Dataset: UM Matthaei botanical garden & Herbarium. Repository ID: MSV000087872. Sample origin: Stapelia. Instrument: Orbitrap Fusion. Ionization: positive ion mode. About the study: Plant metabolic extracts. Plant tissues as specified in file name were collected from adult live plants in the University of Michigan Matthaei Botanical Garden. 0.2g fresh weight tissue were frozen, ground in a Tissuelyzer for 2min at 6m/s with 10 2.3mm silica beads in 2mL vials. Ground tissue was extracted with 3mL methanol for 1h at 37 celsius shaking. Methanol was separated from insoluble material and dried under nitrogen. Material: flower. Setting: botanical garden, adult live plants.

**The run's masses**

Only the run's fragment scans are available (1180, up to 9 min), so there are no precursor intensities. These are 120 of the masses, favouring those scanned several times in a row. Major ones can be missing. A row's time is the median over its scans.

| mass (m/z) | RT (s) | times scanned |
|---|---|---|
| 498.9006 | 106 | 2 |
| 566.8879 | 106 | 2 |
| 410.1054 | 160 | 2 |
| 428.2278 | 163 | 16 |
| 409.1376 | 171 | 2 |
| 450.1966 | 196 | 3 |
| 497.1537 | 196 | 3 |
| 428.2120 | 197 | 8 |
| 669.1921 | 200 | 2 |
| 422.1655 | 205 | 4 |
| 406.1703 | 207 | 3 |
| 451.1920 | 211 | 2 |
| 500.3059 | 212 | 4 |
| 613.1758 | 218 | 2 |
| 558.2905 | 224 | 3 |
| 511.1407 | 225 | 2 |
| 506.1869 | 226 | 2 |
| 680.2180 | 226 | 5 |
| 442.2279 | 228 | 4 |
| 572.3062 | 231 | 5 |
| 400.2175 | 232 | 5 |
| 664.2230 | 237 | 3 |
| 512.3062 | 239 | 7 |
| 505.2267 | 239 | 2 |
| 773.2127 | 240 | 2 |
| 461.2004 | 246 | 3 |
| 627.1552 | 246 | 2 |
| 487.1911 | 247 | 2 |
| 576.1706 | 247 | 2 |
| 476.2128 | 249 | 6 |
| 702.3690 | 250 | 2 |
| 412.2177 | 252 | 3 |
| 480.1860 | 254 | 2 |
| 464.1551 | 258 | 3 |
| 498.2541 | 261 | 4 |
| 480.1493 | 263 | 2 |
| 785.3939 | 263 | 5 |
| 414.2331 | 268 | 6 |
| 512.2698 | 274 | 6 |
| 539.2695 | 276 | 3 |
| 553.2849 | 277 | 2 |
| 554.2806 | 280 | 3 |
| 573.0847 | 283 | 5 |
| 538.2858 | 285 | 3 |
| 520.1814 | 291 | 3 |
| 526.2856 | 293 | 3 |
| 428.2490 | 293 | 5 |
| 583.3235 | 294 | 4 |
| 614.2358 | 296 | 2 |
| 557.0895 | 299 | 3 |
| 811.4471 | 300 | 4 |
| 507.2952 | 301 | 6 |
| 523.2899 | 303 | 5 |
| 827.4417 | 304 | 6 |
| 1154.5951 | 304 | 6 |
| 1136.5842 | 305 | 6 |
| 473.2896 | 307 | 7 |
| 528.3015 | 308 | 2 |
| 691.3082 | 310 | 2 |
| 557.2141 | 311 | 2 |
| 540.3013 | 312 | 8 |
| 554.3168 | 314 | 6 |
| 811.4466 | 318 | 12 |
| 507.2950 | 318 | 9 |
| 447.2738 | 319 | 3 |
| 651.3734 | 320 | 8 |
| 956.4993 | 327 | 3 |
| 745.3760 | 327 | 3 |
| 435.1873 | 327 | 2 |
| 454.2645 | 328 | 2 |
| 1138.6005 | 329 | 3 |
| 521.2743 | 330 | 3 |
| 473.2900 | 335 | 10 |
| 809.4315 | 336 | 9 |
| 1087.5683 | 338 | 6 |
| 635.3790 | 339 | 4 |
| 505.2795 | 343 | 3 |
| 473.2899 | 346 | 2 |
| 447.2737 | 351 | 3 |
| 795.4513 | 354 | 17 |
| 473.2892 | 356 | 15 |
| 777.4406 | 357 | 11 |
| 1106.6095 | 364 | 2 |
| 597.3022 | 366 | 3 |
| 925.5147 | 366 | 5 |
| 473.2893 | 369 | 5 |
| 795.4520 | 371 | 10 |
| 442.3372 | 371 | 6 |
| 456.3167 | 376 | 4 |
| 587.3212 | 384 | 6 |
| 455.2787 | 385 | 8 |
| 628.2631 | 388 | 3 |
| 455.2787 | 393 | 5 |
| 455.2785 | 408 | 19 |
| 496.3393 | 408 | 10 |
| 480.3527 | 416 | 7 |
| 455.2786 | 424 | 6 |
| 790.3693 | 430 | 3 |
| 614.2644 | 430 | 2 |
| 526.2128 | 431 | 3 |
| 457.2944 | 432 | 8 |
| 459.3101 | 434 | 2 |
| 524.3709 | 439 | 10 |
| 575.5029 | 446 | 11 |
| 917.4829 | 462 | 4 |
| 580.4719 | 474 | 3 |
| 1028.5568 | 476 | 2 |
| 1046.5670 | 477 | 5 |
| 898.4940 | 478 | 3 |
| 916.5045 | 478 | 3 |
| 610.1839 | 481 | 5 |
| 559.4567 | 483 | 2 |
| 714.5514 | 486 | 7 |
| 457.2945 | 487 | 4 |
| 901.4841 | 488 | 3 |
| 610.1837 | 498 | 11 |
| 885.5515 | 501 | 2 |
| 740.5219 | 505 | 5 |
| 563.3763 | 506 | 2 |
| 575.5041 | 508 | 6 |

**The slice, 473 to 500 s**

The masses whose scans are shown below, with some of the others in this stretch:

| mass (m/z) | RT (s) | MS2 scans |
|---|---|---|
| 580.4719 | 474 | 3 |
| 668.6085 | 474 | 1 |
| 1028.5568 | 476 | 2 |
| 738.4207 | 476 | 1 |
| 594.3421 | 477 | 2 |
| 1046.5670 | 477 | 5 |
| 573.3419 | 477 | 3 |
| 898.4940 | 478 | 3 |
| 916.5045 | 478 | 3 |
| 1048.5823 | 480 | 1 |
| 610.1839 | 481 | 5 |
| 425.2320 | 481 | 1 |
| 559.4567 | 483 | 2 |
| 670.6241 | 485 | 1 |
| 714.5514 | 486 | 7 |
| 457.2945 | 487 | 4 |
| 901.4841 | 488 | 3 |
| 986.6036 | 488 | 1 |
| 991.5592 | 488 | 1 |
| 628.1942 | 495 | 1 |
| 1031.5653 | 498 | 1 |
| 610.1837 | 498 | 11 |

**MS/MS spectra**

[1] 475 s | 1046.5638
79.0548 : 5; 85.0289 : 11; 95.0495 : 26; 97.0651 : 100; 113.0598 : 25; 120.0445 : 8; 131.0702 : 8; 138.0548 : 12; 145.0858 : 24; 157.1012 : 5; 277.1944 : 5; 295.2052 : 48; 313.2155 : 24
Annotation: The ion is C55H84NO18+. Confidence 0.93. Likely class: Steroids and steroid derivatives.
Fragment ions: m/z 313.2155 C21H29O2+; m/z 295.2052 C21H27O+; m/z 277.1944 C21H25+; m/z 157.1012 C12H13+; m/z 145.0858 C7H13O3+; m/z 138.0548 C7H8NO2+; m/z 131.0702 C6H11O3+; m/z 120.0445 C7H6NO+; m/z 113.0598 C6H9O2+; m/z 97.0651 C6H9O+; m/z 95.0495 C6H7O+; m/z 85.0289 C4H5O2+; m/z 79.0548 C6H7+

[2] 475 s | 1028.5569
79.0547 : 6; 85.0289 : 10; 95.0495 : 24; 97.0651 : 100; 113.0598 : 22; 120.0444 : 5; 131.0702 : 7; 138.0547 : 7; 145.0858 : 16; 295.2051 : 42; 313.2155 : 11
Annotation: The ion is C55H82NO17+. This ion alone may not settle the call. Confidence 0.91.
Fragment ions: m/z 313.2155 C21H29O2+; m/z 295.2051 C21H27O+; m/z 145.0858 C7H13O3+; m/z 138.0547 C7H8NO2+; m/z 131.0702 C6H11O3+; m/z 120.0444 C7H6NO+; m/z 113.0598 C6H9O2+; m/z 97.0651 C6H9O+; m/z 95.0495 C6H7O+; m/z 85.0289 C4H5O2+; m/z 79.0547 C6H7+

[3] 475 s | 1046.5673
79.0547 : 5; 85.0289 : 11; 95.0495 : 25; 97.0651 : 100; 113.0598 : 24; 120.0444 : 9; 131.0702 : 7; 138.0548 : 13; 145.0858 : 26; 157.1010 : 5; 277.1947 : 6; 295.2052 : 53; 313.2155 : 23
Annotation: The ion is C55H84NO18+. Confidence 0.93. Likely class: Steroids and steroid derivatives.
Fragment ions: m/z 313.2155 C21H29O2+; m/z 295.2052 C21H27O+; m/z 277.1947 C21H25+; m/z 157.1010 C12H13+; m/z 145.0858 C7H13O3+; m/z 138.0548 C7H8NO2+; m/z 131.0702 C6H11O3+; m/z 120.0444 C7H6NO+; m/z 113.0598 C6H9O2+; m/z 97.0651 C6H9O+; m/z 95.0495 C6H7O+; m/z 85.0289 C4H5O2+; m/z 79.0547 C6H7+

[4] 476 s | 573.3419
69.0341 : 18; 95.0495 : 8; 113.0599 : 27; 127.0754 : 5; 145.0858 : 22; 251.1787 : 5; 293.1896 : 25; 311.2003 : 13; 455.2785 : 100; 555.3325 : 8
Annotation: The ion is C33H49O8+. Confidence 0.98. Likely class: Steroids and steroid derivatives.
Fragment ions: m/z 555.3325 C33H47O7+ loss of H2O; m/z 455.2785 C28H39O5+ loss of C5H10O3; m/z 311.2003 C21H27O2+; m/z 293.1896 C21H25O+; m/z 251.1787 C19H23+; m/z 145.0858 C7H13O3+; m/z 127.0754 C7H11O2+; m/z 113.0599 C6H9O2+; m/z 95.0495 C6H7O+; m/z 69.0341 C4H5O+

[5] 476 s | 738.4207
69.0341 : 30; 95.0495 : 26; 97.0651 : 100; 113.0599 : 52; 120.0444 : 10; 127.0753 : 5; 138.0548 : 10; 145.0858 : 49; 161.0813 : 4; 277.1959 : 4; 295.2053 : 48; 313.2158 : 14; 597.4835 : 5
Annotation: Ion formula probably C42H60NO10+. Confidence 0.63.
Fragment ions: m/z 313.2158 C21H29O2+; m/z 295.2053 C21H27O+; m/z 277.1959 C21H25+; m/z 161.0813 C7H13O4+; m/z 145.0858 C7H13O3+; m/z 127.0753 C7H11O2+; m/z 113.0599 C6H9O2+; m/z 97.0651 C6H9O+; m/z 95.0495 C6H7O+; m/z 69.0341 C4H5O+

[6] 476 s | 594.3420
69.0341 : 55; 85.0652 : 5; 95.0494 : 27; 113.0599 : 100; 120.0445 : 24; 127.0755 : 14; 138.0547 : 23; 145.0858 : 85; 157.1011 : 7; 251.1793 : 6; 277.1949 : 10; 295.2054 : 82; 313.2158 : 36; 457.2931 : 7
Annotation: Candidate ion formulas, none certain: C35H48NO7+, score 0.64; C28H53NO10P+, score 0.14. If C35H48NO7+: assigned ions: 457.2931 C28H41O5+, 313.2158 C21H29O2+, 295.2054 C21H27O+, 277.1949 C21H25+, 251.1793 C19H23+, 157.1011 C12H13+, 145.0858 C7H13O3+, 138.0547 C7H8NO2+, 127.0755 C7H11O2+, 120.0445 C7H6NO+, 113.0599 C6H9O2+, 95.0494 C6H7O+, 85.0652 C5H9O+, 69.0341 C4H5O+.

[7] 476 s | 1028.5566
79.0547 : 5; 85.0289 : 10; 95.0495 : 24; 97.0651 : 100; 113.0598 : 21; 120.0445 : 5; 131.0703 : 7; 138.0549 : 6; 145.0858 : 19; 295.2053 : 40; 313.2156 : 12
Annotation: Ion formula probably C55H82NO17+. This ion alone may not settle the call. Confidence 0.90.
Fragment ions: m/z 313.2156 C21H29O2+; m/z 295.2053 C21H27O+; m/z 145.0858 C7H13O3+; m/z 138.0549 C7H8NO2+; m/z 131.0703 C6H11O3+; m/z 120.0445 C7H6NO+; m/z 113.0598 C6H9O2+; m/z 97.0651 C6H9O+; m/z 95.0495 C6H7O+; m/z 85.0289 C4H5O2+; m/z 79.0547 C6H7+

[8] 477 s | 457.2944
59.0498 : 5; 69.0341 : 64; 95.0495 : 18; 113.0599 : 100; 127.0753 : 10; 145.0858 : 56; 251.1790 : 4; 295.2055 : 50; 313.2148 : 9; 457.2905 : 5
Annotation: The ion is C28H41O5+. Confidence 0.92. Likely class: Steroids and steroid derivatives.
Fragment ions: m/z 457.2905 C28H41O5+ precursor; m/z 295.2055 C21H27O+ loss of C7H14O4; m/z 251.1790 C19H23+; m/z 145.0858 C7H13O3+; m/z 127.0753 C7H11O2+; m/z 113.0599 C6H9O2+; m/z 95.0495 C6H7O+; m/z 69.0341 C4H5O+; m/z 59.0498 C3H7O+

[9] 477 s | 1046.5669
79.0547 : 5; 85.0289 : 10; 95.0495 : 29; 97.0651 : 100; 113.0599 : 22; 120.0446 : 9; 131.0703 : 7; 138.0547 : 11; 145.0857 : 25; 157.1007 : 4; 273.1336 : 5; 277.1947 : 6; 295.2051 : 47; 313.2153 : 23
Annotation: The ion is C55H84NO18+. Confidence 0.93. Likely class: Steroids and steroid derivatives.
Fragment ions: m/z 313.2153 C21H29O2+; m/z 295.2051 C21H27O+; m/z 277.1947 C21H25+; m/z 273.1336 C13H21O6+; m/z 157.1007 C12H13+; m/z 145.0857 C7H13O3+; m/z 138.0547 C7H8NO2+; m/z 131.0703 C6H11O3+; m/z 120.0446 C7H6NO+; m/z 113.0599 C6H9O2+; m/z 97.0651 C6H9O+; m/z 95.0495 C6H7O+; m/z 85.0289 C4H5O2+; m/z 79.0547 C6H7+

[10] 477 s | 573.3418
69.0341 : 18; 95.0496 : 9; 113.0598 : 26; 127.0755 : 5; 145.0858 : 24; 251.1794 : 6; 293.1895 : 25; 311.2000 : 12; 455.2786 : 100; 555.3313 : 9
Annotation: The ion is C33H49O8+. Confidence 0.98. Likely class: Steroids and steroid derivatives.
Fragment ions: m/z 555.3313 C33H47O7+ loss of H2O; m/z 455.2786 C28H39O5+ loss of C5H10O3; m/z 311.2000 C21H27O2+; m/z 293.1895 C21H25O+; m/z 251.1794 C19H23+; m/z 145.0858 C7H13O3+; m/z 127.0755 C7H11O2+; m/z 113.0598 C6H9O2+; m/z 95.0496 C6H7O+; m/z 69.0341 C4H5O+

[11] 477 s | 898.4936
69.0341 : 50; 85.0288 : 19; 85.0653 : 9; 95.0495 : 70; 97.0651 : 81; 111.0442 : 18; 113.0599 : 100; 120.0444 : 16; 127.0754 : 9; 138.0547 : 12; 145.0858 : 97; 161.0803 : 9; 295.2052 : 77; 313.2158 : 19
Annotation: Ion formula probably C49H72NO14+. Confidence 0.76.
Fragment ions: m/z 313.2158 C21H29O2+; m/z 295.2052 C21H27O+; m/z 161.0803 C7H13O4+; m/z 145.0858 C7H13O3+; m/z 138.0547 C7H8NO2+; m/z 127.0754 C7H11O2+; m/z 120.0444 C7H6NO+; m/z 113.0599 C6H9O2+; m/z 111.0442 C6H7O2+; m/z 97.0651 C6H9O+; m/z 95.0495 C6H7O+; m/z 85.0653 C5H9O+; m/z 85.0288 C4H5O2+; m/z 69.0341 C4H5O+

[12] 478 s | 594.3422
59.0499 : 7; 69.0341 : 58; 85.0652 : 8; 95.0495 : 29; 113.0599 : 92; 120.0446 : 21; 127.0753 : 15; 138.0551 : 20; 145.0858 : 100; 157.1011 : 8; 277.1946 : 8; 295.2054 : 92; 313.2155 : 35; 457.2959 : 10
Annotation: Candidate ion formulas, none certain: C35H48NO7+, score 0.63. If C35H48NO7+: peaks explained: 457.2959 C28H41O5+, 313.2155 C21H29O2+, 295.2054 C21H27O+, 277.1946 C21H25+, 157.1011 C12H13+, 145.0858 C7H13O3+, 138.0551 C7H8NO2+, 127.0753 C7H11O2+, 120.0446 C7H6NO+, 113.0599 C6H9O2+, 95.0495 C6H7O+, 85.0652 C5H9O+, 69.0341 C4H5O+, 59.0499 C3H7O+.

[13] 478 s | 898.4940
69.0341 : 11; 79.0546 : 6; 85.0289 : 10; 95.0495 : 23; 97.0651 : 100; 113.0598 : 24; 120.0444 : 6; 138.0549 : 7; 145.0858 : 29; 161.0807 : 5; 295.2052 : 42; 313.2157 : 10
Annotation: Ion formula probably C49H72NO14+. Confidence 0.76.
Fragment ions: m/z 313.2157 C21H29O2+; m/z 295.2052 C21H27O+; m/z 161.0807 C7H13O4+; m/z 145.0858 C7H13O3+; m/z 138.0549 C7H8NO2+; m/z 120.0444 C7H6NO+; m/z 113.0598 C6H9O2+; m/z 97.0651 C6H9O+; m/z 95.0495 C6H7O+; m/z 85.0289 C4H5O2+; m/z 79.0546 C6H7+; m/z 69.0341 C4H5O+

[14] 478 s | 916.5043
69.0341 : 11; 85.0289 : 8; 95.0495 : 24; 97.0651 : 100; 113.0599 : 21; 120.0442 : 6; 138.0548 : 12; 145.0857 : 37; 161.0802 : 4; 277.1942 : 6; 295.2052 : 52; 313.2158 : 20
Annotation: The ion is C49H74NO15+. Confidence 0.96. Likely class: Steroids and steroid derivatives.
Fragment ions: m/z 313.2158 C21H29O2+; m/z 295.2052 C21H27O+; m/z 277.1942 C21H25+; m/z 161.0802 C7H13O4+; m/z 145.0857 C7H13O3+; m/z 138.0548 C7H8NO2+; m/z 120.0442 C7H6NO+; m/z 113.0599 C6H9O2+; m/z 97.0651 C6H9O+; m/z 95.0495 C6H7O+; m/z 85.0289 C4H5O2+; m/z 69.0341 C4H5O+

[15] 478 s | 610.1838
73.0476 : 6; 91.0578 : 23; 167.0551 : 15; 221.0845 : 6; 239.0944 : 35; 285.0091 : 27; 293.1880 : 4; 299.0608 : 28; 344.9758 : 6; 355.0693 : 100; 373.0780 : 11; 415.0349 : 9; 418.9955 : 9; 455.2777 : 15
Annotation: Likely siloxane background ion. Confidence 0.95.

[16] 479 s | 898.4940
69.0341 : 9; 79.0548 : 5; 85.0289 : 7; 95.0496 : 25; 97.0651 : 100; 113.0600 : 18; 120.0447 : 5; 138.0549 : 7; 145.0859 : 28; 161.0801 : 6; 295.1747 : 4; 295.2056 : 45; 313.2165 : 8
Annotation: Ion formula probably C49H72NO14+. Confidence 0.76.
Fragment ions: m/z 313.2165 C21H29O2+; m/z 295.2056 C21H27O+; m/z 295.1747 C13H27O7+; m/z 161.0801 C7H13O4+; m/z 145.0859 C7H13O3+; m/z 138.0549 C7H8NO2+; m/z 120.0447 C7H6NO+; m/z 113.0600 C6H9O2+; m/z 97.0651 C6H9O+; m/z 95.0496 C6H7O+; m/z 85.0289 C4H5O2+; m/z 79.0548 C6H7+; m/z 69.0341 C4H5O+

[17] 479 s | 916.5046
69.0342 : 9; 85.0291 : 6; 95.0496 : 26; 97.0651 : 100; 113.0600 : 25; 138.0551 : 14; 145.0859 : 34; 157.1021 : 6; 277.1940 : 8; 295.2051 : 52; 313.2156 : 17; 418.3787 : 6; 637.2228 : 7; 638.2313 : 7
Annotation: Ion C49H74NO15+, likely [M+H]+ of C49H73NO15; structure open. Confidence 0.75. Likely class: Steroids and steroid derivatives.
Fragment ions: m/z 313.2156 C21H29O2+; m/z 295.2051 C21H27O+; m/z 277.1940 C21H25+; m/z 157.1021 C12H13+; m/z 145.0859 C7H13O3+; m/z 138.0551 C7H8NO2+; m/z 113.0600 C6H9O2+; m/z 97.0651 C6H9O+; m/z 95.0496 C6H7O+; m/z 85.0291 C4H5O2+; m/z 69.0342 C4H5O+
Chance of each structure for C49H73NO15 [M+H]+: COC1CC(OC2CCC3(C)C(=CCC4C3CC(OC(=O)c3ccccc3N)C3(C)C(C(C)=O)CCC43O)C2)OC(C)C1OC1CC(OC)C(OC2OC(C)C(O)C(OC)C2O)C(C)O1 (in silico): 11%; other: 89%

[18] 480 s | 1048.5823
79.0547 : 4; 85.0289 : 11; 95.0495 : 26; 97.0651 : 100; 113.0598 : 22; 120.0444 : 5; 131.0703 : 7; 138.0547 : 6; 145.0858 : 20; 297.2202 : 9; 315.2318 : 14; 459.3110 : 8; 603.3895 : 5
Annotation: Ion formula probably C55H86NO18+. Confidence 0.59. Likely class: Steroids and steroid derivatives.
Fragment ions: m/z 603.3895 C35H55O8+; m/z 459.3110 C28H43O5+; m/z 315.2318 C21H31O2+; m/z 297.2202 C21H29O+; m/z 145.0858 C7H13O3+; m/z 131.0703 C6H11O3+; m/z 113.0598 C6H9O2+; m/z 97.0651 C6H9O+; m/z 95.0495 C6H7O+; m/z 85.0289 C4H5O2+; m/z 79.0547 C6H7+

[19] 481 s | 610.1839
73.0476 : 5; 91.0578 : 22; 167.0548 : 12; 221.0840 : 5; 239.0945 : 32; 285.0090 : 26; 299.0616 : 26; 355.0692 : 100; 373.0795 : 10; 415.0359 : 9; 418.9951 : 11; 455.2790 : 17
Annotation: Likely siloxane background ion. Confidence 0.95.

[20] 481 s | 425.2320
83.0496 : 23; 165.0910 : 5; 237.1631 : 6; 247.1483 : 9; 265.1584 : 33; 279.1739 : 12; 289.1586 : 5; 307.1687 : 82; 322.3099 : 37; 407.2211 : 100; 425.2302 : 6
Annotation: The ion is C26H33O5+. Confidence 0.94.
Fragment ions: m/z 425.2302 C26H33O5+ precursor; m/z 407.2211 C26H31O4+ loss of H2O; m/z 307.1687 C21H23O2+ loss of C5H10O3; m/z 289.1586 C21H21O+ loss of C5H12O4; m/z 279.1739 C20H23O+ loss of C6H10O4; m/z 265.1584 C19H21O+ loss of C7H12O4; m/z 247.1483 C19H19+ loss of C7H14O5; m/z 237.1631 C18H21+ loss of C8H12O5; m/z 165.0910 C10H13O2+; m/z 83.0496 C5H7O+

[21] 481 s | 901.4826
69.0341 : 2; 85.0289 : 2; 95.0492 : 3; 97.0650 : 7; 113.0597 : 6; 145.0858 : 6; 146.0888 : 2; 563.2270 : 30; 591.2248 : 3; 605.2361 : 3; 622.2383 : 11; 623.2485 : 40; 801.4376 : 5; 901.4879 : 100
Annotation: By mass alone: 97.0650 C6H9O+, 95.0492 C6H7O+, 85.0289 C4H5O2+, 69.0341 C4H5O+.

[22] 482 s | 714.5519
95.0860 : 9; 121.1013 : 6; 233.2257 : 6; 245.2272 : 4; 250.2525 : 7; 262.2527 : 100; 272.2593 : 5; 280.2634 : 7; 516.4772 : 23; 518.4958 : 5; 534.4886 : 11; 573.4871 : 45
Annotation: A weak lead: HexCer 34:2;O3, C40H75NO9, [M+H]+. Confidence 0.63.
Fragment ions: m/z 573.4871 C37H65O4+; m/z 534.4886 C34H64NO3+ loss of C6H12O6; m/z 518.4958 C34H64NO2+ loss of C6H12O7; m/z 516.4772 C34H62NO2+ loss of C6H14O7; m/z 280.2634 C18H34NO+; m/z 272.2593 C16H34NO2+; m/z 262.2527 C18H32N+; m/z 250.2525 C17H32N+; m/z 245.2272 C18H29+; m/z 233.2257 C17H29+; m/z 121.1013 C9H13+; m/z 95.0860 C7H11+

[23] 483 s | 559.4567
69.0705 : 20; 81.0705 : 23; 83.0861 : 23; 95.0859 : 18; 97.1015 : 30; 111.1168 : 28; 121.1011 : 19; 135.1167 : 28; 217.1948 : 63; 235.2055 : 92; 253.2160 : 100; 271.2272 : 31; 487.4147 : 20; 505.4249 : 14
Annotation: Ion formula probably C32H63O7+. Confidence 0.53.
Fragment ions: m/z 505.4249 C32H57O4+ loss of 3 H2O; m/z 487.4147 C32H55O3+; m/z 271.2272 C16H31O3+; m/z 253.2160 C16H29O2+; m/z 235.2055 C16H27O+; m/z 217.1948 C16H25+; m/z 135.1167 C10H15+; m/z 121.1011 C9H13+; m/z 111.1168 C8H15+; m/z 97.1015 C7H13+; m/z 95.0859 C7H11+; m/z 83.0861 C6H11+; m/z 81.0705 C6H9+; m/z 69.0705 C5H9+
Chance of each structure for C32H62O7 [M+H]+: O=C(O)CCCCCCCCC(O)CCCCCCOC(=O)CCCCCCCCC(O)CCCCCCO: 7%; O=C(O)CCCCCCCCC(CCCCCCO)OC(=O)CCCCCCCCC(O)CCCCCCO: 6%; other: 87%

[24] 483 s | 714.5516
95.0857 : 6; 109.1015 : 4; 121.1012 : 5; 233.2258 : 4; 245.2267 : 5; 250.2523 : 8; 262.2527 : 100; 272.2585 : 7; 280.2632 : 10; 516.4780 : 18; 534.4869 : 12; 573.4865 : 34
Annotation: A weak lead: HexCer 34:2;O3, C40H75NO9, [M+H]+. Confidence 0.63.
Fragment ions: m/z 573.4865 C37H65O4+; m/z 534.4869 C34H64NO3+ loss of C6H12O6; m/z 516.4780 C34H62NO2+ loss of C6H14O7; m/z 280.2632 C18H34NO+; m/z 272.2585 C16H34NO2+; m/z 262.2527 C18H32N+; m/z 250.2523 C17H32N+; m/z 245.2267 C18H29+; m/z 233.2258 C17H29+; m/z 121.1012 C9H13+; m/z 109.1015 C8H13+; m/z 95.0857 C7H11+

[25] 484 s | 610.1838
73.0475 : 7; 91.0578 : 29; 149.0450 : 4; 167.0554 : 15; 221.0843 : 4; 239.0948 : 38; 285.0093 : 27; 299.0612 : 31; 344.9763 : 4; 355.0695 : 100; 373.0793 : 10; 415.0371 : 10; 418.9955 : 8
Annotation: Likely siloxane background ion. Confidence 0.95.

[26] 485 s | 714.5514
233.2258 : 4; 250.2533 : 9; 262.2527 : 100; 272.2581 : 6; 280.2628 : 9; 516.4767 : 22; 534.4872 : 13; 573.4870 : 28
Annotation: A weak lead: HexCer 34:2;O3, C40H75NO9, [M+H]+. Confidence 0.63.
Fragment ions: m/z 573.4870 C37H65O4+; m/z 534.4872 C34H64NO3+ loss of C6H12O6; m/z 516.4767 C34H62NO2+ loss of C6H14O7; m/z 280.2628 C18H34NO+; m/z 272.2581 C16H34NO2+; m/z 262.2527 C18H32N+; m/z 250.2533 C17H32N+; m/z 233.2258 C17H29+

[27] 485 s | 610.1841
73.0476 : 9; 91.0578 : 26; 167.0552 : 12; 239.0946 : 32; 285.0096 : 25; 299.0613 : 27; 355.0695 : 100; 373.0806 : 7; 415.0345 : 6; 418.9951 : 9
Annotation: Likely siloxane background ion. Confidence 0.95.

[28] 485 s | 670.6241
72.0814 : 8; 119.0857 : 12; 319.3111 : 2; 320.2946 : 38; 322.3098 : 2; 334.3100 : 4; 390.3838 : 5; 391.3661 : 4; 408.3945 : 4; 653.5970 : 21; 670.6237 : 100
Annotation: A weak lead: Cer 41:1;O4, C41H81NO5, [M+H]+. The selected precursor is its M+2 isotope peak. Confidence 0.60.

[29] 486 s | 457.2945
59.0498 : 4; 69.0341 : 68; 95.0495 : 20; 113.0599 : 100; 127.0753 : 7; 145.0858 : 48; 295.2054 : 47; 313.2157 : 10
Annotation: The ion is C28H41O5+. Confidence 0.92. Likely class: Steroids and steroid derivatives.
Fragment ions: m/z 313.2157 C21H29O2+ loss of C7H12O3; m/z 295.2054 C21H27O+ loss of C7H14O4; m/z 145.0858 C7H13O3+; m/z 127.0753 C7H11O2+; m/z 113.0599 C6H9O2+; m/z 95.0495 C6H7O+; m/z 69.0341 C4H5O+; m/z 59.0498 C3H7O+

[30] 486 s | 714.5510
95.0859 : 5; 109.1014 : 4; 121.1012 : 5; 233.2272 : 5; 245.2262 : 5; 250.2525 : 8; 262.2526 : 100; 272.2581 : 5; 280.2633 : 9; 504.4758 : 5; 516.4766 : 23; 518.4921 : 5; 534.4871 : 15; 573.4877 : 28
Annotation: A weak lead: HexCer 34:2;O3, C40H75NO9, [M+H]+. Confidence 0.63.
Fragment ions: m/z 573.4877 C37H65O4+; m/z 534.4871 C34H64NO3+ loss of C6H12O6; m/z 518.4921 C34H64NO2+ loss of C6H12O7; m/z 516.4766 C34H62NO2+ loss of C6H14O7; m/z 504.4758 C33H62NO2+; m/z 280.2633 C18H34NO+; m/z 272.2581 C16H34NO2+; m/z 262.2526 C18H32N+; m/z 250.2525 C17H32N+; m/z 245.2262 C18H29+; m/z 233.2272 C17H29+; m/z 121.1012 C9H13+; m/z 109.1014 C8H13+; m/z 95.0859 C7H11+

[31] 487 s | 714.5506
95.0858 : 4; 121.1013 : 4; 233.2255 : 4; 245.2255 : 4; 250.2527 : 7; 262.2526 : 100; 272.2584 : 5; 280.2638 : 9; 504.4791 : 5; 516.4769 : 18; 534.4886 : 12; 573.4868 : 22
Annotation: A weak lead: HexCer 34:2;O3, C40H75NO9, [M+H]+. Confidence 0.63.
Fragment ions: m/z 573.4868 C37H65O4+; m/z 534.4886 C34H64NO3+ loss of C6H12O6; m/z 516.4769 C34H62NO2+ loss of C6H14O7; m/z 504.4791 C33H62NO2+; m/z 280.2638 C18H34NO+; m/z 272.2584 C16H34NO2+; m/z 262.2526 C18H32N+; m/z 250.2527 C17H32N+; m/z 245.2255 C18H29+; m/z 233.2255 C17H29+; m/z 121.1013 C9H13+; m/z 95.0858 C7H11+

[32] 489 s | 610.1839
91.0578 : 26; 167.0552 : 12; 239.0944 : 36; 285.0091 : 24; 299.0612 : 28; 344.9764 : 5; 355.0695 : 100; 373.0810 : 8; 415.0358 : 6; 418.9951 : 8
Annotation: Likely siloxane background ion. Confidence 0.95.

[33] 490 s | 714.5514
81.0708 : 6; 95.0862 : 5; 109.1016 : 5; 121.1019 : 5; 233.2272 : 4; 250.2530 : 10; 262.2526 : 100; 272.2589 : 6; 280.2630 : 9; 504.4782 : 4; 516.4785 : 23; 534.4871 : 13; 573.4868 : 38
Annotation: A weak lead: HexCer 34:2;O3, C40H75NO9, [M+H]+. Confidence 0.62.
Fragment ions: m/z 573.4868 C37H65O4+; m/z 534.4871 C34H64NO3+ loss of C6H12O6; m/z 516.4785 C34H62NO2+ loss of C6H14O7; m/z 504.4782 C33H62NO2+; m/z 280.2630 C18H34NO+; m/z 272.2589 C16H34NO2+; m/z 262.2526 C18H32N+; m/z 250.2530 C17H32N+; m/z 233.2272 C17H29+; m/z 121.1019 C9H13+; m/z 109.1016 C8H13+; m/z 95.0862 C7H11+; m/z 81.0708 C6H9+

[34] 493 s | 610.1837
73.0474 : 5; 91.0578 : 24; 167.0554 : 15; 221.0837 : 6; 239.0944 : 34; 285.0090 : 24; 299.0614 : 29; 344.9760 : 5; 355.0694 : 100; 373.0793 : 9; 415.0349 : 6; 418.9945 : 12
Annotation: Likely siloxane background ion. Confidence 0.95.

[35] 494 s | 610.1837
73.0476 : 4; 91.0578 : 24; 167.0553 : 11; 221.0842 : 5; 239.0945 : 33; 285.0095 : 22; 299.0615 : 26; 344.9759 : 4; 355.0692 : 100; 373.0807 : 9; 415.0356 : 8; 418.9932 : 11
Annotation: Likely siloxane background ion. Confidence 0.95.

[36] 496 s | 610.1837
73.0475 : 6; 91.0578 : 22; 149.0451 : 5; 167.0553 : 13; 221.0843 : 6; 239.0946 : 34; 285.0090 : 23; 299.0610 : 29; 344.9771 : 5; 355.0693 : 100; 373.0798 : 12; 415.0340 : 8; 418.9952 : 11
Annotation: Likely siloxane background ion. Confidence 0.95.

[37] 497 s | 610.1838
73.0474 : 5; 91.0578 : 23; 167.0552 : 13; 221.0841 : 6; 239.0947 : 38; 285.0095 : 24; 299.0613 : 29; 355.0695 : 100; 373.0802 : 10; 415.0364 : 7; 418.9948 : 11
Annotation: Likely siloxane background ion. Confidence 0.95.

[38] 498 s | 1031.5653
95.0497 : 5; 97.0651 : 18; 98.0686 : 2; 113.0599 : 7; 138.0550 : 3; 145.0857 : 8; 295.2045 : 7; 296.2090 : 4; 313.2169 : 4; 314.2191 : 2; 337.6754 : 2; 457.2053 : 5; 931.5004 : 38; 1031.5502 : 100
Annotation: By mass alone: 113.0599 C6H9O2+, 97.0651 C6H9O+, 95.0497 C6H7O+.

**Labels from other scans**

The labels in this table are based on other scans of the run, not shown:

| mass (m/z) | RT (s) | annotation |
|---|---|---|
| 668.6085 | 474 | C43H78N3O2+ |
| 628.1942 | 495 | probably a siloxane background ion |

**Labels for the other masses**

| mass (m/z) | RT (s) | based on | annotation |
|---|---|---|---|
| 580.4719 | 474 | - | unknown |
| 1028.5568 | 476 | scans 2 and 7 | probably C55H82NO17+ |
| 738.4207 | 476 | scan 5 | tentatively C42H60NO10+ |
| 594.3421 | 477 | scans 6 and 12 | unknown |
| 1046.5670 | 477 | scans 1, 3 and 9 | C55H84NO18+ |
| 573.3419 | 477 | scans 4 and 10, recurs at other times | C33H49O8+ (perhaps background, or a peak's tail) |
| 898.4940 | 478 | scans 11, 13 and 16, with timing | probably [M+H-H2O]+ of the molecule that gives 916.5045 (C49H73NO15) |
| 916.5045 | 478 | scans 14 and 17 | probably C49H73NO15 [M+H]+ |
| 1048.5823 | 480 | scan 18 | tentatively C55H86NO18+ |
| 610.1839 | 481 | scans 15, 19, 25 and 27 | probably a siloxane background ion |
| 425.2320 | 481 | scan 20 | C26H33O5+ |
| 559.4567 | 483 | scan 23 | tentatively C32H63O7+ |
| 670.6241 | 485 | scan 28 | perhaps an isotope peak of C41H82NO5+ |
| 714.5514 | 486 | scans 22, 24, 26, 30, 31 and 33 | tentatively HexCer 34:2;O3, C40H75NO9 [M+H]+ |
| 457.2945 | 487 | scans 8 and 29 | C28H41O5+ |
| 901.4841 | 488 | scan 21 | unknown |
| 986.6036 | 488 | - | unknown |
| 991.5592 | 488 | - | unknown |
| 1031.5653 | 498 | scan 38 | unknown |
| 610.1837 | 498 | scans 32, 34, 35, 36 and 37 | probably a siloxane background ion |

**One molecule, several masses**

- At 478 s, 2 masses probably come from one molecule, C49H73NO15: 916.5045 [M+H]+ and 898.4940 [M+H-H2O]+.